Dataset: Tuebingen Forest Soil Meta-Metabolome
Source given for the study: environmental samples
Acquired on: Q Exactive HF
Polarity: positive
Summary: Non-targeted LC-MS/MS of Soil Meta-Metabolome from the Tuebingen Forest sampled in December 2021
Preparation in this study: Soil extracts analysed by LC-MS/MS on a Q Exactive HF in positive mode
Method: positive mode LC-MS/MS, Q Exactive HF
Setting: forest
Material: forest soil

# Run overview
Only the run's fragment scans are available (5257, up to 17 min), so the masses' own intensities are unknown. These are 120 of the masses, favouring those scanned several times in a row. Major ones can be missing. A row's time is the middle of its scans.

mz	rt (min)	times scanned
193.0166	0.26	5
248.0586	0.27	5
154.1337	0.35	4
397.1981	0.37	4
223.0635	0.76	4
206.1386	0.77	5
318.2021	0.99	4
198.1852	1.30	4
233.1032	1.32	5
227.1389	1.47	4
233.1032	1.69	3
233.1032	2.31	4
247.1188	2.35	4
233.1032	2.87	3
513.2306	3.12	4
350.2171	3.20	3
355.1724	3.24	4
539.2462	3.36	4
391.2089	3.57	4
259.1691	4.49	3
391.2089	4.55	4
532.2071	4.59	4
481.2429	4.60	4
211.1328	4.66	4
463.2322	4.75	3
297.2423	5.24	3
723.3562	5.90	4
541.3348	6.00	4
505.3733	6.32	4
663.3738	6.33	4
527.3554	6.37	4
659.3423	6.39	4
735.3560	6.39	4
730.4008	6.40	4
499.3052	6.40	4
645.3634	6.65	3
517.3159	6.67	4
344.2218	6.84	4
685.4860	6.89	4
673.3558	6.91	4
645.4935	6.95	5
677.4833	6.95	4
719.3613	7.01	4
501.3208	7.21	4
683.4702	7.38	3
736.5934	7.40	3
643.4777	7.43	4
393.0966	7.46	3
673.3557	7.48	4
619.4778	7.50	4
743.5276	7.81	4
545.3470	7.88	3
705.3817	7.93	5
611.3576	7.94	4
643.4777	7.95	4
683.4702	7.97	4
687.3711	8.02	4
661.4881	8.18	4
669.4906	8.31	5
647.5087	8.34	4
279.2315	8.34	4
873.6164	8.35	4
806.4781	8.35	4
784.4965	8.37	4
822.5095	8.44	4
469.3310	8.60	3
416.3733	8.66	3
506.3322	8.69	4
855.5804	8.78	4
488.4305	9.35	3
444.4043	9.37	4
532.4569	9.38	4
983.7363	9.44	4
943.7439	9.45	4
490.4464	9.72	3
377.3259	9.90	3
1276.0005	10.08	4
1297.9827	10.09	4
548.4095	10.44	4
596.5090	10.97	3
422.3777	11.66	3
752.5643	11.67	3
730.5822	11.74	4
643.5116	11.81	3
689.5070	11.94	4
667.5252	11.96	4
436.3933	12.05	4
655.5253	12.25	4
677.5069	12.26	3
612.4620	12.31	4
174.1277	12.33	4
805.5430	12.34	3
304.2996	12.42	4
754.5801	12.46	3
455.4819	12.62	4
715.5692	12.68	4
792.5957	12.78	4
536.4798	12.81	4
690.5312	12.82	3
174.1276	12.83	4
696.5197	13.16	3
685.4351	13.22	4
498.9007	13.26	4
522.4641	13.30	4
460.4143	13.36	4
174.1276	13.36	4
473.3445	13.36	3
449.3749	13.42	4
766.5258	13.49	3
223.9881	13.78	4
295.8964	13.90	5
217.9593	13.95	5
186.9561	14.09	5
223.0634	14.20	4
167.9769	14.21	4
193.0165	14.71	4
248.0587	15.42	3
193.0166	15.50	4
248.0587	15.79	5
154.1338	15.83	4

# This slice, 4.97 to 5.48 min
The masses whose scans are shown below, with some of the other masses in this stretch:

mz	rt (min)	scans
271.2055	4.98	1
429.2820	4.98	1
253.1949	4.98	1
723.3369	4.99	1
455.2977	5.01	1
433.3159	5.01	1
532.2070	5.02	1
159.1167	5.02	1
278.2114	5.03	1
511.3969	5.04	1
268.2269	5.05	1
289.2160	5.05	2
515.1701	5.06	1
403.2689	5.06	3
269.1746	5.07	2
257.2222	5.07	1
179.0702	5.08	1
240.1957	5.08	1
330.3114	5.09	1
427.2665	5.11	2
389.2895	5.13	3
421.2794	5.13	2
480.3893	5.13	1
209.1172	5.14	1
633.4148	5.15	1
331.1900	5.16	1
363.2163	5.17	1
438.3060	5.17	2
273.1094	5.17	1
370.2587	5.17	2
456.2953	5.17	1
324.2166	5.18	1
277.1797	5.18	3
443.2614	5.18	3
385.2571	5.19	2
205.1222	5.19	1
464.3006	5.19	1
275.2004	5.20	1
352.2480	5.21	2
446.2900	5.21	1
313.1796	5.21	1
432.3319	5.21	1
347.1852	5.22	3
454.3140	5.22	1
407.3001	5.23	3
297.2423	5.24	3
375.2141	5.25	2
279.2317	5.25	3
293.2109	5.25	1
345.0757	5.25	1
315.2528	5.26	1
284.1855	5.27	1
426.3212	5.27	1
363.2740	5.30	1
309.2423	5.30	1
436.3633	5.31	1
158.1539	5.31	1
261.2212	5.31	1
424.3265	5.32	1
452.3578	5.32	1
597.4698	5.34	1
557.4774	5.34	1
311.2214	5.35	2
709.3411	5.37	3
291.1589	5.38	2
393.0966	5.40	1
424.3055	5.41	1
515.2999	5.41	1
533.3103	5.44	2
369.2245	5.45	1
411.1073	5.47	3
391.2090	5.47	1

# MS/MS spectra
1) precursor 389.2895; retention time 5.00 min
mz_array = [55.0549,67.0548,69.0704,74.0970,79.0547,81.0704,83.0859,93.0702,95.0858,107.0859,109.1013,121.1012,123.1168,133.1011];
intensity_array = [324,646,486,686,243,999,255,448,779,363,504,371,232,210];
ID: A weak lead: MG 18:1;O2, C21H40O6, [M+H]+.
Peak assignments:
109.1013: C8H13+
107.0859: C8H11+
95.0858: C7H11+
93.0702: C7H9+
83.0859: C6H11+
81.0704: C6H9+
79.0547: C6H7+
69.0704: C5H9+
67.0548: C5H7+
55.0549: C4H7+

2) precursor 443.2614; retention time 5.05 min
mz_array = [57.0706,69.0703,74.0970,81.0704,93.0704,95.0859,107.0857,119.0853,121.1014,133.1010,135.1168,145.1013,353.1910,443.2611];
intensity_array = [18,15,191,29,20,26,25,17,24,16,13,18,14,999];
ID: Low-mass fragments fit 119.0853 C9H11+, 107.0857 C8H11+, 95.0859 C7H11+, 93.0704 C7H9+, 81.0704 C6H9+, 69.0703 C5H9+.

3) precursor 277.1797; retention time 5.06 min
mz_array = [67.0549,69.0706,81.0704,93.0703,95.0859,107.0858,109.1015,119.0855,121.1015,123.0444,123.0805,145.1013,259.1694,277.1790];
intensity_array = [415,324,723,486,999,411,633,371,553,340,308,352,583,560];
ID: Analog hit: FA 18:2;O3 | [M+H-2H2O]+ | delta -16.0313 | -CH4. Ion formula C17H25O3+. The formula is firmer than the structure.
Peak assignments:
277.1790: precursor
259.1694: C17H23O2+ (H2O lost)
123.0805: C8H11O+
119.0855: C9H11+
109.1015: C8H13+
107.0858: C8H11+
95.0859: C7H11+
93.0703: C7H9+
81.0704: C6H9+
69.0706: C5H9+
67.0549: C5H7+

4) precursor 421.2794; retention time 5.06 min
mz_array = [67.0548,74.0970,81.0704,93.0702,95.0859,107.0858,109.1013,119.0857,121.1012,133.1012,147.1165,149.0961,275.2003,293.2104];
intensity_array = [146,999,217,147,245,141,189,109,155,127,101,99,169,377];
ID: Ion formula probably C21H41O8+. Another ion of the same compound would help confirm this.
Peak assignments:
293.2104: C18H29O3+
275.2003: C18H27O2+
149.0961: C10H13O+
119.0857: C9H11+
109.1013: C8H13+
107.0858: C8H11+
95.0859: C7H11+
93.0702: C7H9+
81.0704: C6H9+
67.0548: C5H7+

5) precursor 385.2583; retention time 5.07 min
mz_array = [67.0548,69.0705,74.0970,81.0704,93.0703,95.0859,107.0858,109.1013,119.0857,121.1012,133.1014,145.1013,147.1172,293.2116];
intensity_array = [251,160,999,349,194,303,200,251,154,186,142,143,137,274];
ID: Ion formula probably C21H37O6+. Another ion of the same compound would help confirm this.
Peak assignments:
293.2116: C18H29O3+ (C3H8O3 lost)
119.0857: C9H11+
109.1013: C8H13+
107.0858: C8H11+
95.0859: C7H11+
93.0703: C7H9+
81.0704: C6H9+
69.0705: C5H9+
67.0548: C5H7+

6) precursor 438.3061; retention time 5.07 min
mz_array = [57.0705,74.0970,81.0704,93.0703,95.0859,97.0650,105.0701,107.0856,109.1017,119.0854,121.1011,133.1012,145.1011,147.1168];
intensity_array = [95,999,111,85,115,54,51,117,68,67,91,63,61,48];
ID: Formula candidates: C21H44NO8+ 0.78. If C21H44NO8+: peaks explained: 119.0854 C9H11+, 109.1017 C8H13+, 107.0856 C8H11+, 105.0701 C8H9+, 97.0650 C6H9O+, 95.0859 C7H11+, 93.0703 C7H9+, 81.0704 C6H9+, 57.0705 C4H9+.

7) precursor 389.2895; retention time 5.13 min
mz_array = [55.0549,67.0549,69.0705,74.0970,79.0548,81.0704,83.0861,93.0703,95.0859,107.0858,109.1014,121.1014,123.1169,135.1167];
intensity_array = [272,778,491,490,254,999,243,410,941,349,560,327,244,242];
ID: A weak lead: MG 18:1;O2, C21H40O6, [M+H]+.
Peak assignments:
109.1014: C8H13+
107.0858: C8H11+
95.0859: C7H11+
93.0703: C7H9+
83.0861: C6H11+
81.0704: C6H9+
79.0548: C6H7+
69.0705: C5H9+
67.0549: C5H7+
55.0549: C4H7+

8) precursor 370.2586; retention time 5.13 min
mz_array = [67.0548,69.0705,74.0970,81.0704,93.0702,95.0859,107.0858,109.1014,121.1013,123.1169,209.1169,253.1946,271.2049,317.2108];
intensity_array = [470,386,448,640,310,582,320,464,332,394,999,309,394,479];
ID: Composition C20H36NO5+; not identified further.
Peak assignments:
317.2108: C20H29O3+ (2 H2O + NH3 lost)
253.1946: C19H25+
209.1169: C12H17O3+
109.1014: C8H13+
107.0858: C8H11+
95.0859: C7H11+
93.0702: C7H9+
81.0704: C6H9+
69.0705: C5H9+
67.0548: C5H7+

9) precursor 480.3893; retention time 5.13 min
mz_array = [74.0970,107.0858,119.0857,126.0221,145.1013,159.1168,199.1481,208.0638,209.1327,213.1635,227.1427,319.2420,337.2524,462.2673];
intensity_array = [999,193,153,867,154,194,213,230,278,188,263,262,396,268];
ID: Low-mass fragments fit 119.0857 C9H11+, 107.0858 C8H11+.

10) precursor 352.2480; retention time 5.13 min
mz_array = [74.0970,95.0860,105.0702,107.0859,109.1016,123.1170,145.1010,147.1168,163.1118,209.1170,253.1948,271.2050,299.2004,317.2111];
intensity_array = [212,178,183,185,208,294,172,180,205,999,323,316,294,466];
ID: Composition C20H34NO4+; not identified further.
Peak assignments:
317.2111: C20H29O3+ (H2O + NH3 lost)
299.2004: C20H27O2+ (2 H2O + NH3 lost)
271.2050: C19H27O+
253.1948: C19H25+
209.1170: C12H17O3+
163.1118: C11H15O+
109.1016: C8H13+
107.0859: C8H11+
105.0702: C8H9+
95.0860: C7H11+

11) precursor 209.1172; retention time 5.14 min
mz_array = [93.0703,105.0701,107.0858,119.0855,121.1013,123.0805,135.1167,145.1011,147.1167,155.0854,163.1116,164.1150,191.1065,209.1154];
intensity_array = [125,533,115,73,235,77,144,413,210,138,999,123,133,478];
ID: Composition C12H17O3+; not identified further.
Peak assignments:
209.1154: precursor
191.1065: C12H15O2+ (H2O lost)
163.1116: C11H15O+ (CH2O2 lost)
155.0854: C12H11+ (3 H2O lost)
123.0805: C8H11O+ (C4H6O2 lost)
119.0855: C9H11+ (C3H6O3 lost)
107.0858: C8H11+
105.0701: C8H9+
93.0703: C7H9+

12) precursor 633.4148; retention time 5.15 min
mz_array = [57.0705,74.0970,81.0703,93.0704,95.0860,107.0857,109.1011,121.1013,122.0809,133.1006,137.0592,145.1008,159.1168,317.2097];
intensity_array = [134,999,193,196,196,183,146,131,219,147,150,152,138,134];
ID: Low-mass fragments fit 122.0809 C4H12NO3+, 109.1011 C8H13+, 107.0857 C8H11+, 95.0860 C7H11+, 93.0704 C7H9+, 81.0703 C6H9+.

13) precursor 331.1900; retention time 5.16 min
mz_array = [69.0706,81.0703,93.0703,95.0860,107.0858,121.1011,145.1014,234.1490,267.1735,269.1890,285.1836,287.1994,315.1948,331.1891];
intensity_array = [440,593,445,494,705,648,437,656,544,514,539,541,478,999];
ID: Composition C20H27O4+; not identified further.
Peak assignments:
331.1891: precursor
107.0858: C8H11+
95.0860: C7H11+
93.0703: C7H9+
81.0703: C6H9+
69.0706: C5H9+

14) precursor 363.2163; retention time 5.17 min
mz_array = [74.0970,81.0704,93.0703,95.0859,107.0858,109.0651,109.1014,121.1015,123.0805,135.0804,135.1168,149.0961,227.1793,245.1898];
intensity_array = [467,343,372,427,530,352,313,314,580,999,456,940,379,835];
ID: Likely formula C21H30O5 ([M+H]+, ion C21H31O5+).
Candidates for C21H30O5 [M+H]+, with the chance of each:
0.18 CC1(COC(=O)CCC(=O)O)CCCC2(C)C3CCC(=O)C=C3CCC12
0.06 C=CC1CCC23CCC(=O)C2C(C(C)CC3)C(OC(=O)COC(C)=O)C1
0.76 other
Peak assignments:
245.1898: C17H25O+
227.1793: C17H23+
149.0961: C10H13O+
135.0804: C9H11O+
123.0805: C8H11O+
109.1014: C8H13+
109.0651: C7H9O+
107.0858: C8H11+
95.0859: C7H11+
93.0703: C7H9+
81.0704: C6H9+

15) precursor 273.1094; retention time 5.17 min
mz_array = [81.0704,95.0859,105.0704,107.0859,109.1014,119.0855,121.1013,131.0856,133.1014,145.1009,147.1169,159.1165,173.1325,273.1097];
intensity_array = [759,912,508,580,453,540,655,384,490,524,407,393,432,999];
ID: Composition C14H18NaO4+; not identified further. Another ion of the same compound would help confirm this.
Peak assignments:
273.1097: precursor
119.0855: C9H11+
109.1014: C8H13+
107.0859: C8H11+
105.0704: C8H9+
95.0859: C7H11+
81.0704: C6H9+

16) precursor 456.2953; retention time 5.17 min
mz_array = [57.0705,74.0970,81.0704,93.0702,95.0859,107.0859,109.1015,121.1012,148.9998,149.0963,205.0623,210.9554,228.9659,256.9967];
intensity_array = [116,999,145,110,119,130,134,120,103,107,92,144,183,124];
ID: Ion formula probably C24H42NO7+.
Peak assignments:
149.0963: C10H13O+
109.1015: C8H13+
107.0859: C8H11+
95.0859: C7H11+
93.0702: C7H9+
81.0704: C6H9+
74.0970: C4H12N+
57.0705: C4H9+

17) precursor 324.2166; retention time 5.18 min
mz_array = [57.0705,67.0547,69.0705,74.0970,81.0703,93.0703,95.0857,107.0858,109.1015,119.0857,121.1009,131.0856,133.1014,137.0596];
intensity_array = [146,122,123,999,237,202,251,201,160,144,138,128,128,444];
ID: Composition C18H30NO4+; not identified further.
Peak assignments:
137.0596: C8H9O2+
119.0857: C9H11+
109.1015: C8H13+
107.0858: C8H11+
95.0857: C7H11+
93.0703: C7H9+
81.0703: C6H9+
69.0705: C5H9+
67.0547: C5H7+
57.0705: C4H9+

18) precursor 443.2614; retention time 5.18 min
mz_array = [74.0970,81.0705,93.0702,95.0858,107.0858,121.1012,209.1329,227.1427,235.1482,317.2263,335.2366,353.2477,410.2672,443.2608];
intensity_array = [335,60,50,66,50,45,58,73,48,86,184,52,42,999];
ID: Low-mass fragments fit 107.0858 C8H11+, 95.0858 C7H11+, 93.0702 C7H9+.

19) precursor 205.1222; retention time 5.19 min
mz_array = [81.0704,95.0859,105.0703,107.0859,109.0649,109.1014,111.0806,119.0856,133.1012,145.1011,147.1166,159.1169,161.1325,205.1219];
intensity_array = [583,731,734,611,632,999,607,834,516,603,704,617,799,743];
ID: Composition C13H17O2+; not identified further.
Peak assignments:
205.1219: precursor
161.1325: C12H17+ (CO2 lost)
119.0856: C9H11+ (C4H6O2 lost)
111.0806: C7H11O+ (C6H6O lost)
109.1014: C8H13+ (C5H4O2 lost)
109.0649: C7H9O+ (C6H8O lost)
107.0859: C8H11+ (C5H6O2 lost)
105.0703: C8H9+
95.0859: C7H11+
81.0704: C6H9+

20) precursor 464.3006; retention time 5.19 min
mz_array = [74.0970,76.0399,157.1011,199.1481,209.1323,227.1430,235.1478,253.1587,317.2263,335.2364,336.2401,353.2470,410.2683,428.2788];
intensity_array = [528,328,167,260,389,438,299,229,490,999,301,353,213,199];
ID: Likely formula C26H41NO6 ([M+H]+, ion C26H42NO6+). Likely class: Steroids and steroid derivatives.
Candidates for C26H41NO6 [M+H]+, with the chance of each:
0.50 7-oxo-glycodeoxycholate, CC(CCC(=O)NCC(=O)O)C1CCC2C3C(=O)CC4CC(O)CCC4(C)C3CC(O)C12C
0.50 other
Peak assignments:
428.2788: C26H38NO4+ (2 H2O lost)
410.2683: C26H36NO3+ (3 H2O lost)
353.2470: C24H33O2+
335.2364: C24H31O+
317.2263: C24H29+
253.1587: C18H21O+
235.1478: C18H19+
227.1430: C16H19O+
209.1323: C16H17+
199.1481: C15H19+
157.1011: C12H13+
76.0399: C2H6NO2+
74.0970: C4H12N+

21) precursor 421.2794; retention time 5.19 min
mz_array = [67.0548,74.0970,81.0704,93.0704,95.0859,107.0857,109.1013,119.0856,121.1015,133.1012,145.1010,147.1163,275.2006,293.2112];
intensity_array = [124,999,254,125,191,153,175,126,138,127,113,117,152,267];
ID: Ion formula probably C21H41O8+. Another ion of the same compound would help confirm this.
Peak assignments:
293.2112: C18H29O3+
275.2006: C18H27O2+
119.0856: C9H11+
109.1013: C8H13+
107.0857: C8H11+
95.0859: C7H11+
93.0704: C7H9+
81.0704: C6H9+
67.0548: C5H7+

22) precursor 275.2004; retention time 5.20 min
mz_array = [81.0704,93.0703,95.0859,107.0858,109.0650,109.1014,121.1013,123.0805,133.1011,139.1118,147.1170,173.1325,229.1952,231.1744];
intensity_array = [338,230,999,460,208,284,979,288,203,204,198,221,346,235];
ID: Composition C18H27O2+; not identified further.
Peak assignments:
231.1744: C16H23O+ (C2H4O lost)
229.1952: C17H25+ (CH2O2 lost)
173.1325: C13H17+
139.1118: C9H15O+
123.0805: C8H11O+
109.1014: C8H13+
109.0650: C7H9O+
107.0858: C8H11+
95.0859: C7H11+
93.0703: C7H9+
81.0704: C6H9+

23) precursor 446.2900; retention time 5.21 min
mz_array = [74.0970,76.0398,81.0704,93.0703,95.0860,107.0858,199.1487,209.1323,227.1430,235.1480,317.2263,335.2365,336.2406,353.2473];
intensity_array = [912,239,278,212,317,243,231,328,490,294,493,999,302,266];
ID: Appears at about the same time as scan 20, and together they fit one molecule, C26H41NO6, as [M+H]+ there and [M+H-H2O]+ here. [M+H-H2O]+ of C26H41NO6; a weak lead is 7-oxo-glycodeoxycholate, CC(CCC(=O)NCC(=O)O)C1CCC2C3C(=O)CC4CC(O)CCC4(C)C3CC(O)C12C or something close to it.
Candidates, with the chance of each:
0.27 7-oxo-glycodeoxycholate, CC(CCC(=O)NCC(=O)O)C1CCC2C3C(=O)CC4CC(O)CCC4(C)C3CC(O)C12C as [M+H-H2O]+
0.05 CC(CCC(=O)NCC(=O)O)C1CCC2C3C(=O)C=C4CC(O)CCC4(C)C3CCC12C as [M+H]+
0.68 other
Peak assignments:
353.2473: C24H33O2+ (C2H7NO3 lost)
335.2365: C24H31O+
317.2263: C24H29+
235.1480: C18H19+
227.1430: C16H19O+
209.1323: C16H17+
199.1487: C15H19+
107.0858: C8H11+
95.0860: C7H11+
93.0703: C7H9+
81.0704: C6H9+
76.0398: C2H6NO2+
74.0970: C4H12N+

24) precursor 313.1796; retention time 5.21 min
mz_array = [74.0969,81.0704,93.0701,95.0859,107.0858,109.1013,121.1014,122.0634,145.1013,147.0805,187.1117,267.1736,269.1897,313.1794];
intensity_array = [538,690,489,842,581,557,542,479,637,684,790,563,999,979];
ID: Composition C20H25O3+; not identified further.
Peak assignments:
313.1794: precursor
269.1897: C19H25O+ (CO2 lost)
267.1736: C19H23O+ (CH2O2 lost)
187.1117: C13H15O+
147.0805: C10H11O+
109.1013: C8H13+
107.0858: C8H11+
95.0859: C7H11+
93.0701: C7H9+
81.0704: C6H9+

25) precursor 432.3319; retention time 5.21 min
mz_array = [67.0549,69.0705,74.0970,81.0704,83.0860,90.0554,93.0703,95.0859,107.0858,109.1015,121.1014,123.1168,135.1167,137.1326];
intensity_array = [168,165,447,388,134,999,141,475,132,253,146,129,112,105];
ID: Ion formula probably C23H46NO6+.
Peak assignments:
137.1326: C10H17+
109.1015: C8H13+
107.0858: C8H11+
95.0859: C7H11+
93.0703: C7H9+
90.0554: C3H8NO2+
83.0860: C6H11+
81.0704: C6H9+
74.0970: C4H12N+
69.0705: C5H9+
67.0549: C5H7+

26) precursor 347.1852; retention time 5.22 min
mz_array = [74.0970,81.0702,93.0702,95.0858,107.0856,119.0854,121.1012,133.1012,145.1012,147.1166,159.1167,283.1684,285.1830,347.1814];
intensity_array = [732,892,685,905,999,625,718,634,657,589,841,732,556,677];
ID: Composition C20H27O5+; not identified further.
Peak assignments:
119.0854: C9H11+
107.0856: C8H11+
95.0858: C7H11+
93.0702: C7H9+
81.0702: C6H9+

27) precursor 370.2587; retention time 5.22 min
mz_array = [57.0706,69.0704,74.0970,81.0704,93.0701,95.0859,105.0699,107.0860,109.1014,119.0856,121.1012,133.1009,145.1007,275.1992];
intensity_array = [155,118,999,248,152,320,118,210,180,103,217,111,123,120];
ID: Composition C20H36NO5+; not identified further.
Peak assignments:
119.0856: C9H11+
109.1014: C8H13+
107.0860: C8H11+
105.0699: C8H9+
95.0859: C7H11+
93.0701: C7H9+
81.0704: C6H9+
69.0704: C5H9+
57.0706: C4H9+

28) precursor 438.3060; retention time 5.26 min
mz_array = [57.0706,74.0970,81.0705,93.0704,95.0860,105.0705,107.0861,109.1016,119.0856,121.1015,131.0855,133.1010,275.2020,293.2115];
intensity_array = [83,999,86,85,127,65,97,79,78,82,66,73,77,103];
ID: Low-mass fragments fit 119.0856 C9H11+, 109.1016 C8H13+, 107.0861 C8H11+, 95.0860 C7H11+, 93.0704 C7H9+.

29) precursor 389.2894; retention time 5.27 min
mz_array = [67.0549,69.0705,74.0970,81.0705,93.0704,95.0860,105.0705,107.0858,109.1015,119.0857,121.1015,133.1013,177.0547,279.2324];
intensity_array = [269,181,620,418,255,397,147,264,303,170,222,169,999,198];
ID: Composition C21H41O6+; not identified further. Another ion of the same compound would help confirm this.
Peak assignments:
279.2324: C18H31O2+
119.0857: C9H11+
109.1015: C8H13+
107.0858: C8H11+
105.0705: C8H9+
95.0860: C7H11+
93.0704: C7H9+
81.0705: C6H9+
69.0705: C5H9+
67.0549: C5H7+

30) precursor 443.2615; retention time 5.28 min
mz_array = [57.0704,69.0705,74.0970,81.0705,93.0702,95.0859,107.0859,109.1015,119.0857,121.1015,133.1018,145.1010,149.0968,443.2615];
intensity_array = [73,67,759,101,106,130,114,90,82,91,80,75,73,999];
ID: Low-mass fragments fit 119.0857 C9H11+, 109.1015 C8H13+, 107.0859 C8H11+, 95.0859 C7H11+, 93.0702 C7H9+.

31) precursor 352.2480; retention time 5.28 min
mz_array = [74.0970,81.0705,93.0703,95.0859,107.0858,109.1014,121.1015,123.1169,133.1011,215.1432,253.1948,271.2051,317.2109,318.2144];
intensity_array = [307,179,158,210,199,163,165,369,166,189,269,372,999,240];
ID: Composition C20H34NO4+; not identified further.
Peak assignments:
317.2109: C20H29O3+ (H2O + NH3 lost)
271.2051: C19H27O+
253.1948: C19H25+
109.1014: C8H13+
107.0858: C8H11+
95.0859: C7H11+
93.0703: C7H9+
81.0705: C6H9+

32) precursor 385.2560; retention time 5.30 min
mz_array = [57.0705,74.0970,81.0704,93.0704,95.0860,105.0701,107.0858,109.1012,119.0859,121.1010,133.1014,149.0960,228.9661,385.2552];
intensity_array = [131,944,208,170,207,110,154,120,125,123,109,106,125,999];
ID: Low-mass fragments fit 149.0960 C10H13O+, 119.0859 C9H11+, 109.1012 C8H13+, 107.0858 C8H11+, 105.0701 C8H9+, 95.0860 C7H11+, 93.0704 C7H9+, 81.0704 C6H9+.

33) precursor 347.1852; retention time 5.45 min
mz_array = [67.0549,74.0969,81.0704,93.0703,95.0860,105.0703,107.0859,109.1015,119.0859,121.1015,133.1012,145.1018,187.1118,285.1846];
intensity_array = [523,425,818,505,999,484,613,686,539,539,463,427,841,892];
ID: Low-mass fragments fit 119.0859 C9H11+, 109.1015 C8H13+, 107.0859 C8H11+, 105.0703 C8H9+, 95.0860 C7H11+, 93.0703 C7H9+, 74.0969 C4H12N+.

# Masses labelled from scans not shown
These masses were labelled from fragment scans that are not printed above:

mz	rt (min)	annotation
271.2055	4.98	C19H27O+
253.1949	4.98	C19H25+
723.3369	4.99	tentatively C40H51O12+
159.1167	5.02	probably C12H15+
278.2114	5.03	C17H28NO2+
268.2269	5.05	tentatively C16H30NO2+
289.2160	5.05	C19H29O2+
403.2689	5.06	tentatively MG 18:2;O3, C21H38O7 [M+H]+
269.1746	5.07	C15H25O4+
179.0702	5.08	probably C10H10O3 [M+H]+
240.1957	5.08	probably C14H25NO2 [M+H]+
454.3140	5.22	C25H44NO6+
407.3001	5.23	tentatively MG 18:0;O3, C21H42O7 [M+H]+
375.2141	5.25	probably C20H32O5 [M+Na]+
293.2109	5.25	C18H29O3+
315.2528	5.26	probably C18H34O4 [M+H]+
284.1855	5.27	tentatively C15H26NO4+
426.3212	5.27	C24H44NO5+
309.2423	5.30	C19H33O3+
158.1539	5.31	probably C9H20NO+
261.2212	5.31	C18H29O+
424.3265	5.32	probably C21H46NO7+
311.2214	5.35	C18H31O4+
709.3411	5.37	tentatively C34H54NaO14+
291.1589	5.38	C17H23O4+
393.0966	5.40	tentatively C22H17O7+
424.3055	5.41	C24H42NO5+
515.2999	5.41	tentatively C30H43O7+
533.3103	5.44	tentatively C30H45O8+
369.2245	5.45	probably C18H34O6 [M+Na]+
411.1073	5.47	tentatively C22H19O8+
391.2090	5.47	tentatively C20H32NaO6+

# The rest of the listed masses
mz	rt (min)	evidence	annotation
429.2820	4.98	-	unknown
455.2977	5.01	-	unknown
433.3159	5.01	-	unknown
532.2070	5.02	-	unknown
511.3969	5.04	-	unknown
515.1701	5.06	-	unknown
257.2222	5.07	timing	probably [M+NH4]+ of the molecule that gives 240.1957 (C14H25NO2)
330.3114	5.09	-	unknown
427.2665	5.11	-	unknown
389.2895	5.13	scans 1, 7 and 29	tentatively MG 18:1;O2, C21H40O6 [M+H]+
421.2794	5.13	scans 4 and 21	tentatively C21H41O8+
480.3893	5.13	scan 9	unknown
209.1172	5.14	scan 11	C12H17O3+
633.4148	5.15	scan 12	unknown
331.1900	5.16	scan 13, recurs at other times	C20H27O4+ (perhaps background, or a peak's tail)
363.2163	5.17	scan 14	probably C21H30O5 [M+H]+
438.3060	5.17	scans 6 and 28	unknown
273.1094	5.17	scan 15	probably C14H18NaO4+
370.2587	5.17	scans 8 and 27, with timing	probably [M+NH4]+ of the molecule that gives 375.2141 (C20H32O5)
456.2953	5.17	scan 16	tentatively C24H42NO7+
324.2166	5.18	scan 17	C18H30NO4+
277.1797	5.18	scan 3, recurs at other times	C17H25O3+ (perhaps background, or a peak's tail)
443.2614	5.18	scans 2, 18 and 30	unknown
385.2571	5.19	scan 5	tentatively C21H37O6+
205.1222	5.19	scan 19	C13H17O2+
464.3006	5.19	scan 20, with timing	probably [M+H]+ of the molecule that gives 446.2900 (tentatively 7-oxo-glycodeoxycholate or an isomer)
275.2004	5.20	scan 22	C18H27O2+
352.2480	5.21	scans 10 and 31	C20H34NO4+
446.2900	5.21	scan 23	tentatively 7-oxo-glycodeoxycholate or an isomer, C26H41NO6 [M+H-H2O]+
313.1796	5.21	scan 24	C20H25O3+
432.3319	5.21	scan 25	tentatively C23H46NO6+
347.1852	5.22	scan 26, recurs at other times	C20H27O5+ (perhaps background, or a peak's tail)
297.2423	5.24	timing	probably [M+H-H2O]+ of the molecule that gives 315.2528 (C18H34O4)
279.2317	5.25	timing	probably [M+H-2H2O]+ of the molecule that gives 315.2528 (C18H34O4)
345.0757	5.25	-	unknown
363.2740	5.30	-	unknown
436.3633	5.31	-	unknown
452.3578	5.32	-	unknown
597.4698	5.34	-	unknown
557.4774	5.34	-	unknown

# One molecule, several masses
- At 5.08 min, 2 masses probably come from one molecule, C14H25NO2: 240.1957 [M+H]+ and 257.2222 [M+NH4]+.
- At 5.21 min, 2 masses probably come from one molecule, tentatively 7-oxo-glycodeoxycholate or an isomer (C26H41NO6): 446.2900 [M+H-H2O]+ and 464.3006 [M+H]+.
- At 5.25 min, 2 masses probably come from one molecule, C20H32O5: 375.2141 [M+Na]+ and 370.2587 [M+NH4]+.
- At 5.26 min, 3 masses probably come from one molecule, C18H34O4: 315.2528 [M+H]+, 297.2423 [M+H-H2O]+ and 279.2317 [M+H-2H2O]+.